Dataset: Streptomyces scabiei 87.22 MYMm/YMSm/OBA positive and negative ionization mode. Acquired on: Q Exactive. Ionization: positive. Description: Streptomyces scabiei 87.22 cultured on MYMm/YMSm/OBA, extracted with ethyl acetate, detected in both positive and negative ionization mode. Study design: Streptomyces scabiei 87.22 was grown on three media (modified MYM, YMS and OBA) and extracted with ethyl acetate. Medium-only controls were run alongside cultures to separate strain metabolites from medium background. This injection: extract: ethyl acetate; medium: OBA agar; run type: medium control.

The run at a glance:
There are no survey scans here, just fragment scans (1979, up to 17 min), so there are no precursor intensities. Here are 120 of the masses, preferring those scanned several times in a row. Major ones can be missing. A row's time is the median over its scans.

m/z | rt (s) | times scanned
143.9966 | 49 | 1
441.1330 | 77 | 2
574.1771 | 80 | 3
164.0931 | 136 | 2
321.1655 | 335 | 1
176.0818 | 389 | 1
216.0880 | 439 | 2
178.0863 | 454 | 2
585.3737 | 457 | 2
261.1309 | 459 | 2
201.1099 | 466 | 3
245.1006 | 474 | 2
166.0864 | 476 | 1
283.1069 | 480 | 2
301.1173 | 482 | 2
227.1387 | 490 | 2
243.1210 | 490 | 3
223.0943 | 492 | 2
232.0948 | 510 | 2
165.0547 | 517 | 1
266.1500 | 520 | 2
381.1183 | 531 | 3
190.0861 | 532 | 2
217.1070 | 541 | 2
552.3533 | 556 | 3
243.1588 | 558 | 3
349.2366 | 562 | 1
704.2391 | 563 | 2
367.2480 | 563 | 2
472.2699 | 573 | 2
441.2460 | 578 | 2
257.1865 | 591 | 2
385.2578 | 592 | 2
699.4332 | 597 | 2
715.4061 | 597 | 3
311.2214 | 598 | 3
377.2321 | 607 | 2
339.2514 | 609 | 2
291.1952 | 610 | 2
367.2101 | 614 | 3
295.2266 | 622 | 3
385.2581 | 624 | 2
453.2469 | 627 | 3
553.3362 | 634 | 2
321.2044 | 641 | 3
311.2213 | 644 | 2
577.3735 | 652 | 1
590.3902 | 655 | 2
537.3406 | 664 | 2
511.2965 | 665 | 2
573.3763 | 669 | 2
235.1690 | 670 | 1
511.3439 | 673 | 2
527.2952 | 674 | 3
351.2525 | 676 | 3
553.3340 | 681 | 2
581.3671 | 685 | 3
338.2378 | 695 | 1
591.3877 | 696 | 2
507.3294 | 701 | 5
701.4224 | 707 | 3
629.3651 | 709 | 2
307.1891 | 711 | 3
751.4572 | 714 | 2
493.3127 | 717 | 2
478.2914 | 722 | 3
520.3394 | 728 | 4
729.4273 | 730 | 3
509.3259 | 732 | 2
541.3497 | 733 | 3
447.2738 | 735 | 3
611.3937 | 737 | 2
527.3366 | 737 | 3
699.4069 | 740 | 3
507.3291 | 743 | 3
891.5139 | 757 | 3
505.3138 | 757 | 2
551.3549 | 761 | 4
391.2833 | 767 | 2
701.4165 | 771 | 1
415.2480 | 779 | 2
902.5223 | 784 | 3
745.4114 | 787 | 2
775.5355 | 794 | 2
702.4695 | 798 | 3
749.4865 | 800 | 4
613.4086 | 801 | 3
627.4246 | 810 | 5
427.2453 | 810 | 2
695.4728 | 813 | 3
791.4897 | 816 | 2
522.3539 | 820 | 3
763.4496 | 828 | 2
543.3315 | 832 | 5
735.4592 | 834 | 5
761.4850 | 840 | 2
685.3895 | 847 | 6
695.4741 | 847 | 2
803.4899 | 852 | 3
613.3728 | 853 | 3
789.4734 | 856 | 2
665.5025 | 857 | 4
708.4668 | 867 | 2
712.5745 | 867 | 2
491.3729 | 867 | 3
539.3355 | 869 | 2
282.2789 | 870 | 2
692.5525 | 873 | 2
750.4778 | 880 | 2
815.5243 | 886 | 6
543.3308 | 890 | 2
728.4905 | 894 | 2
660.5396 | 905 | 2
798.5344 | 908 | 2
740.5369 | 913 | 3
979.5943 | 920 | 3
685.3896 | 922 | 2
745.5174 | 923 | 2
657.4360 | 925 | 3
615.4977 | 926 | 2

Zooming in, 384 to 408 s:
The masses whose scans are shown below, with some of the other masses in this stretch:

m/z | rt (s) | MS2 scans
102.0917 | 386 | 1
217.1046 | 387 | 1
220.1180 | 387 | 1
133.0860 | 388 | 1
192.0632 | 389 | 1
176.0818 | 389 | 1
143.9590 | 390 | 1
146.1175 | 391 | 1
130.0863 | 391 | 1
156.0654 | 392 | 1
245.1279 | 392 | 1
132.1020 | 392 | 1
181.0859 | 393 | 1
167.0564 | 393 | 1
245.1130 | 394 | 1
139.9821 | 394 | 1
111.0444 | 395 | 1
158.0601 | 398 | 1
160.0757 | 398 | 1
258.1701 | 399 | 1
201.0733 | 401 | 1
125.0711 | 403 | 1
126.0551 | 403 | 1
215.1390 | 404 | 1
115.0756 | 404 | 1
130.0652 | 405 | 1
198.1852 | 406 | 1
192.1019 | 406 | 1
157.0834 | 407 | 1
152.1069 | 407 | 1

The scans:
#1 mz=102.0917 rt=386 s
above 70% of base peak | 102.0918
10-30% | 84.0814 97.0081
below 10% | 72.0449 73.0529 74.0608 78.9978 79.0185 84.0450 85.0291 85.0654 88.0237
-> Ion formula C5H12NO+; adduct and structure open.
Peaks: 102.0918: precursor | 85.0654: C5H9O+ (NH3 lost) | 84.0814: C5H10N+ (H2O lost) | 74.0608: C3H8NO+ (C2H4 lost) | 72.0449: C3H6NO+ (C2H6 lost)

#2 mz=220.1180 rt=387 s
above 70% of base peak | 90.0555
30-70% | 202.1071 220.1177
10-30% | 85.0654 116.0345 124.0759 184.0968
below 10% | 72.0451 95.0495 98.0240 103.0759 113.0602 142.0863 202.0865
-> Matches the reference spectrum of pantothenic acid. Formula C9H17NO5, ion [M+H]+, structure CC(C)(CO)C(O)C(=O)NCCC(=O)O.
Peaks: 220.1177: precursor | 202.1071: C9H16NO4+ (H2O lost) | 184.0968: C9H14NO3+ (2 H2O lost) | 142.0863: C7H12NO2+ (C2H6O3 lost) | 124.0759: C7H10NO+ | 116.0345: C4H6NO3+ | 113.0602: C6H9O2+ | 103.0759: C5H11O2+ | 98.0240: C4H4NO2+ | 95.0495: C6H7O+ | 90.0555: C3H8NO2+ | 85.0654: C5H9O+ | 72.0451: C3H6NO+

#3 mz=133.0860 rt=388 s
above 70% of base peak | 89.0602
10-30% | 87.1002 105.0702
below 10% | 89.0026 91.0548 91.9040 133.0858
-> Best ion formula, uncertain: C6H13O3+. This ion alone may not settle the call.
Peaks: 133.0858: precursor | 89.0602: C4H9O2+ (C2H4O lost)

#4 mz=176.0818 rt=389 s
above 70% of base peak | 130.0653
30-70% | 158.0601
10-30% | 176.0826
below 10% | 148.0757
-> Ion C9H10N3O+, likely [M+H]+ of C9H9N3O; structure open.

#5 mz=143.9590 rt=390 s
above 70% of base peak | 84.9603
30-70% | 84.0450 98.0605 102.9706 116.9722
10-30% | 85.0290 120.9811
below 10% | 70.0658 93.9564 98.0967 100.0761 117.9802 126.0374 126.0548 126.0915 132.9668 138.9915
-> Not annotated.

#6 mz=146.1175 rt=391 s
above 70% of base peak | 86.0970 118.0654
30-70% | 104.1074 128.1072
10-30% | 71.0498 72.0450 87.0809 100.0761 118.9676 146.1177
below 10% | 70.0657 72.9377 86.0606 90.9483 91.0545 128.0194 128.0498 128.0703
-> Ion formula C7H16NO2+; adduct and structure open.
Peaks: 146.1177: precursor | 128.1072: C7H14NO+ (H2O lost) | 104.1074: C5H14NO+ (C2H2O lost) | 100.0761: C5H10NO+ (C2H6O lost) | 87.0809: C5H11O+ (C2H5NO lost) | 86.0970: C5H12N+ (C2H4O2 lost) | 86.0606: C4H8NO+ (C3H8O lost) | 72.0450: C3H6NO+ (C4H10O lost) | 71.0498: C4H7O+ (C3H9NO lost) | 70.0657: C4H8N+ (C3H8O2 lost)

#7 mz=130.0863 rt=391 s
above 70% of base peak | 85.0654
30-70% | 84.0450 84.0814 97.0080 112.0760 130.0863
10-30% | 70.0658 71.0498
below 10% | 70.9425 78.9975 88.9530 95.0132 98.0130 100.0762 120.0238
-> Ion C6H12NO2+, likely [M+H]+ of C6H11NO2; structure open.
Peaks: 130.0863: precursor | 112.0760: C6H10NO+ (H2O lost) | 100.0762: C5H10NO+ (CH2O lost) | 85.0654: C5H9O+ (CH3NO lost) | 84.0814: C5H10N+ (CH2O2 lost) | 84.0450: C4H6NO+ (C2H6O lost) | 71.0498: C4H7O+ (C2H5NO lost) | 70.0658: C4H8N+ (C2H4O2 lost)

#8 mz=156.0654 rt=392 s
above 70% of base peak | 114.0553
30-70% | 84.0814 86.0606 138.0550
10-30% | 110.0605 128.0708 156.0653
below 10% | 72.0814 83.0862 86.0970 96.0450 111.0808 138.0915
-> Best ion formula, uncertain: C7H10NO3+. This ion alone may not settle the call.
Peaks: 156.0653: precursor | 138.0550: C7H8NO2+ (H2O lost) | 128.0708: C6H10NO2+ (CO lost) | 114.0553: C5H8NO2+ (C2H2O lost) | 110.0605: C6H8NO+ (CH2O2 lost) | 96.0450: C5H6NO+ (C2H4O2 lost) | 86.0606: C4H8NO+ (C3H2O2 lost) | 84.0814: C5H10N+ (C2O3 lost) | 72.0814: C4H10N+ (C3O3 lost)

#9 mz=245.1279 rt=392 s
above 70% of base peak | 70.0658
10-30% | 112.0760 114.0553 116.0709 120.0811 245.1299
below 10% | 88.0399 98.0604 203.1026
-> Best ion formula, uncertain: C14H17N2O2+.
Chance of each structure for C14H16N2O2 [M+H]+: cyclo(L-Phe-D-Pro), O=C1NC(Cc2ccccc2)C(=O)N2CCCC12 0.35 | other 0.65
Peaks: 245.1299: precursor | 120.0811: C8H10N+ | 116.0709: C5H10NO2+ | 114.0553: C5H8NO2+ | 112.0760: C6H10NO+ | 98.0604: C5H8NO+ | 88.0399: C3H6NO2+ | 70.0658: C4H8N+

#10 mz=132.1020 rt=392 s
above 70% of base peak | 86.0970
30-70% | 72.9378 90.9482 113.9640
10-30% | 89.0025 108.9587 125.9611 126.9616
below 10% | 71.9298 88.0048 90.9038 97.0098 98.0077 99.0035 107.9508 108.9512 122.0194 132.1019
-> Ion C6H14NO2+, likely [M+H]+ of C6H13NO2; structure open. Much of the strong signal is not assigned to this ion.

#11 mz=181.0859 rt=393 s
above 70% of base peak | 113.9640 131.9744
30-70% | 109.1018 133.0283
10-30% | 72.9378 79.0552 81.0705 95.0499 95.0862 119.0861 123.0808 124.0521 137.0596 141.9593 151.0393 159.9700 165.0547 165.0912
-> Ion C10H13O3+, likely [M+H]+ of C10H12O3; structure open.
Chance of each structure for C10H12O3 [M+H]+: Coniferyl alcohol, COc1cc(C=CCO)ccc1O 0.10 | other 0.90
Peaks: 165.0547: C9H9O3+ (CH4 lost) | 151.0393: C8H7O3+ (C2H6 lost) | 137.0596: C8H9O2+ (C2H4O lost) | 133.0283: C8H5O2+ | 124.0521: C7H8O2+• | 123.0808: C8H11O+ (C2H2O2 lost) | 119.0861: C9H11+ (CH2O3 lost) | 109.1018: C8H13+ (C2O3 lost) | 95.0862: C7H11+ (C3H2O3 lost) | 95.0499: C6H7O+ (C4H6O2 lost) | 81.0705: C6H9+ | 79.0552: C6H7+

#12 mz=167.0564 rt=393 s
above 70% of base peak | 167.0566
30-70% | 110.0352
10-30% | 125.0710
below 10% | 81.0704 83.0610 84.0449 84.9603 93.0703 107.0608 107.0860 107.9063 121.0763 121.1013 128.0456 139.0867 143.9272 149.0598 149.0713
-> Ion C6H7N4O2+, likely [M+H]+ of C6H6N4O2; structure open.
Chance of each structure for C6H6N4O2 [M+H]+: 1-Methylxanthine, Cn1c(=O)[nH]c2nc[nH]c2c1=O 0.13 | 3-imino-5-methylpyrrolo[3,4-c]pyrazole-4,6-diol, Cn1c(O)c2c(c1O)C(=N)N=N2 0.03 | other 0.84
Peaks: 167.0566: precursor | 128.0456: C4H6N3O2+ (C2HN lost) | 110.0352: C4H4N3O+ (C2H3NO lost) | 84.0449: C4H6NO+ (C2HN3O lost) | 83.0610: C4H7N2+ (C2N2O2 lost)

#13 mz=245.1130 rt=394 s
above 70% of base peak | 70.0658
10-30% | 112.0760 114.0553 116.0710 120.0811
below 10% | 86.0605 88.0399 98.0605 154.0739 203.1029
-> Ion C10H17N2O5+, likely [M+H]+ of C10H16N2O5; structure open.
Chance of each structure for C10H16N2O5 [M+H]+: CC(=O)N1CCCC1C(=O)NC(CO)C(=O)O (in silico) 0.09 | Prolylglutamic acid, O=C(O)CCC(NC(=O)C1CCCN1)C(=O)O 0.03 | other 0.88
Peaks: 203.1029: C8H15N2O4+ (C2H2O lost) | 120.0811: C8H10N+ | 116.0710: C5H10NO2+ | 114.0553: C5H8NO2+ | 112.0760: C6H10NO+ | 98.0605: C5H8NO+ | 88.0399: C3H6NO2+ | 86.0605: C4H8NO+ | 70.0658: C4H8N+

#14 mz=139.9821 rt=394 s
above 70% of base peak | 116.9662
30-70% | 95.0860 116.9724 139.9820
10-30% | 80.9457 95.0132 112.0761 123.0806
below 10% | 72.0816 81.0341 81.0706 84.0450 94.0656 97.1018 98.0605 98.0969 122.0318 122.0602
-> No confident match or formula.

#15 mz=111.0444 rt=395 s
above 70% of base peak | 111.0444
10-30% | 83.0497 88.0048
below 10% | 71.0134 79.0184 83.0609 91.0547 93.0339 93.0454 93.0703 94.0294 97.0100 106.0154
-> Best ion formula, uncertain: C6H7O2+.

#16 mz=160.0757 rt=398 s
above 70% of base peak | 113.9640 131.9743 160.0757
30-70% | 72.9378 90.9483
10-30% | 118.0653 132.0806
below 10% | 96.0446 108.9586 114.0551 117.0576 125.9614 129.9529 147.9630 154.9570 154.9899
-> Ion C10H10NO+, likely [M+H]+ of C10H9NO; structure open. Much of the strong signal is not assigned to this ion.

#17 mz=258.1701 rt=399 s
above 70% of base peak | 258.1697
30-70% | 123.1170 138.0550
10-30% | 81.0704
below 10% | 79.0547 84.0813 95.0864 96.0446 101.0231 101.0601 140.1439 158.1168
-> Ion C13H24NO4+, likely [M+H]+ of C13H23NO4; structure open.
Chance of each structure for C13H23NO4 [M+H]+: 4-oxo-4-(2,2,6,6-tetramethylpiperidin-4-yl)oxybutanoic acid, CC1(C)CC(OC(=O)CCC(=O)O)CC(C)(C)N1 0.10 | other 0.90
Peaks: 258.1697: precursor | 140.1439: C9H18N+ | 138.0550: C7H8NO2+ | 123.1170: C9H15+ | 101.0601: C5H9O2+ | 101.0231: C4H5O3+ | 96.0446: C5H6NO+ | 95.0864: C7H11+ | 84.0813: C5H10N+ | 81.0704: C6H9+ | 79.0547: C6H7+

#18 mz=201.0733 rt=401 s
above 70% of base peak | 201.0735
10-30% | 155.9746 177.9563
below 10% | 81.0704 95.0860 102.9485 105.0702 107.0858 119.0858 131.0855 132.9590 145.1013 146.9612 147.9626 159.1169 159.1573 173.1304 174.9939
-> Unassigned.

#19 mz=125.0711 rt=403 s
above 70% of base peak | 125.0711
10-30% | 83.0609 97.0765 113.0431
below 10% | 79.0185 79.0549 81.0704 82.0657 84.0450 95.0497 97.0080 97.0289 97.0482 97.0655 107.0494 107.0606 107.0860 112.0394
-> Ion formula C6H9N2O+; adduct and structure open.

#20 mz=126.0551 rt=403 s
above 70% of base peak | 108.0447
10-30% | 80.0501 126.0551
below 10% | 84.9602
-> Ion formula C6H8NO2+; adduct and structure open.
Peaks: 126.0551: precursor | 108.0447: C6H6NO+ (H2O lost) | 80.0501: C5H6N+ (CH2O2 lost)

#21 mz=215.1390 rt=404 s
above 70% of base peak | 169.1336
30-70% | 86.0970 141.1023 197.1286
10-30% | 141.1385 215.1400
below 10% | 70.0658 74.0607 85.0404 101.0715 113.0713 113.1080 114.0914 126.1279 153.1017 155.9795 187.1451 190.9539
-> Ion C10H19N2O3+, likely [M+H]+ of C10H18N2O3; structure open.
Chance of each structure for C10H18N2O3 [M+H]+: CC(C)CC1NC(=O)C(C(C)O)NC1=O 0.23 | 3-butan-2-yl-6-(1-hydroxyethyl)piperazine-2,5-dione, CCC(C)C1NC(=O)C(C(C)O)NC1=O (in silico) 0.10 | CC(C)CC1NC(C(C)C(=O)O)NC1=O 0.03 | other 0.64
Peaks: 215.1400: precursor | 197.1286: C10H17N2O2+ (H2O lost) | 187.1451: C9H19N2O2+ (CO lost) | 169.1336: C9H17N2O+ (CH2O2 lost) | 153.1017: C8H13N2O+ (C2H6O2 lost) | 141.1385: C8H17N2+ (C2H2O3 lost) | 141.1023: C7H13N2O+ (C3H6O2 lost) | 126.1279: C8H16N+ (C2H3NO3 lost) | 114.0914: C6H12NO+ | 113.1080: C6H13N2+ | 113.0713: C5H9N2O+ | 101.0715: C4H9N2O+ | 86.0970: C5H12N+ | 85.0404: C3H5N2O+ | 74.0607: C3H8NO+ | 70.0658: C4H8N+

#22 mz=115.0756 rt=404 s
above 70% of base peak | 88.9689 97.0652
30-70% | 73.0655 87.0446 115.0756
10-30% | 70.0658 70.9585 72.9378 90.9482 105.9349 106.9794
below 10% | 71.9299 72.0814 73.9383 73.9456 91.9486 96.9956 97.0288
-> Losses from the precursor: H2O to 97.0652, C2H4 to 87.0446, C2H2O to 73.0655. Fragments with one fitting formula: 97.0652 C6H9O+, 87.0446 C4H7O2+.

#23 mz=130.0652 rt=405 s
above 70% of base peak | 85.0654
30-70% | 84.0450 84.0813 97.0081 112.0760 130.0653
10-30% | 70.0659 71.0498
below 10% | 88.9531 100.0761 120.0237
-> Ion formula C9H8N+; adduct and structure open. Possibly formed in the source. Much of the strong signal is not assigned to this ion.

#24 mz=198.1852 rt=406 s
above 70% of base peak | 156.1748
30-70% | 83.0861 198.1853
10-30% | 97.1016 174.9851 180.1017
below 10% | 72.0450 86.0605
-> Ion C12H24NO+, likely [M+H]+ of C12H23NO; structure open.
Peaks: 198.1853: precursor | 156.1748: C10H22N+ (C2H2O lost) | 97.1016: C7H13+ | 86.0605: C4H8NO+ | 83.0861: C6H11+ | 72.0450: C3H6NO+

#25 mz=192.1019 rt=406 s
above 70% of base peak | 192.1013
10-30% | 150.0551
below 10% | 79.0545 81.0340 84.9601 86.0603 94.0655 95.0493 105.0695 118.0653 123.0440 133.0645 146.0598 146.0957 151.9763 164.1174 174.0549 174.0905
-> Ion formula C11H14NO2+; adduct and structure open.
Peaks: 192.1013: precursor | 150.0551: C8H8NO2+ (C3H6 lost) | 146.0598: C9H8NO+ (C2H6O lost) | 133.0645: C9H9O+ (C2H5NO lost) | 123.0440: C7H7O2+ (C4H7N lost) | 118.0653: C8H8N+ (C3H6O2 lost) | 105.0695: C8H9+ (C3H5NO2 lost) | 95.0493: C6H7O+ (C5H7NO lost) | 94.0655: C6H8N+ (C5H6O2 lost) | 86.0603: C4H8NO+ | 81.0340: C5H5O+ | 79.0545: C6H7+

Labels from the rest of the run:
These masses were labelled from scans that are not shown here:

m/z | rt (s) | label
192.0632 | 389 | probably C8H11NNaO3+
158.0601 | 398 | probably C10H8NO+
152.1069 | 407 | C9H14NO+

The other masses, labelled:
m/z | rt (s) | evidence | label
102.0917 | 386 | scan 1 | C5H12NO+
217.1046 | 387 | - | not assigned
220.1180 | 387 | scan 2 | putatively pantothenic acid, C9H17NO5 [M+H]+
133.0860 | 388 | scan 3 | tentatively C6H13O3+
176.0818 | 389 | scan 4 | probably C9H9N3O [M+H]+
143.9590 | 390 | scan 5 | not assigned
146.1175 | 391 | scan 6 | C7H16NO2+
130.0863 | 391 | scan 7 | probably C6H11NO2 [M+H]+
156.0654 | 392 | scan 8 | tentatively C7H10NO3+
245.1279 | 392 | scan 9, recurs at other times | tentatively C14H17N2O2+ (perhaps background, or a peak's tail)
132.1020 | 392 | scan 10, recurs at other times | probably C6H13NO2 [M+H]+ (the spectrum may be mixed) (perhaps background, or a peak's tail)
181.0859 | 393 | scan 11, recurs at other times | probably C10H12O3 [M+H]+ (perhaps background, or a peak's tail)
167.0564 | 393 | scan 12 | probably C6H6N4O2 [M+H]+
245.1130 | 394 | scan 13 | probably C10H16N2O5 [M+H]+
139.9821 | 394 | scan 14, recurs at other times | not assigned (perhaps background, or a peak's tail)
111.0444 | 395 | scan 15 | tentatively C6H7O2+
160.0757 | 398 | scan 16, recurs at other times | probably C10H9NO [M+H]+ (the spectrum may be mixed) (perhaps background, or a peak's tail)
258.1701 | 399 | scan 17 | probably C13H23NO4 [M+H]+
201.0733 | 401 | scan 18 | not assigned
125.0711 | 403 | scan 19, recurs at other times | probably C6H9N2O+ (perhaps background, or a peak's tail)
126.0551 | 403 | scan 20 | C6H8NO2+
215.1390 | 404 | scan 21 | probably C10H18N2O3 [M+H]+
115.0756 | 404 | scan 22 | not assigned
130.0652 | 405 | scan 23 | probably C9H8N+ (the spectrum may be mixed)
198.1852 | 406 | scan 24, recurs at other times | probably C12H23NO [M+H]+ (perhaps background, or a peak's tail)
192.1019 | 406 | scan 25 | C11H14NO2+
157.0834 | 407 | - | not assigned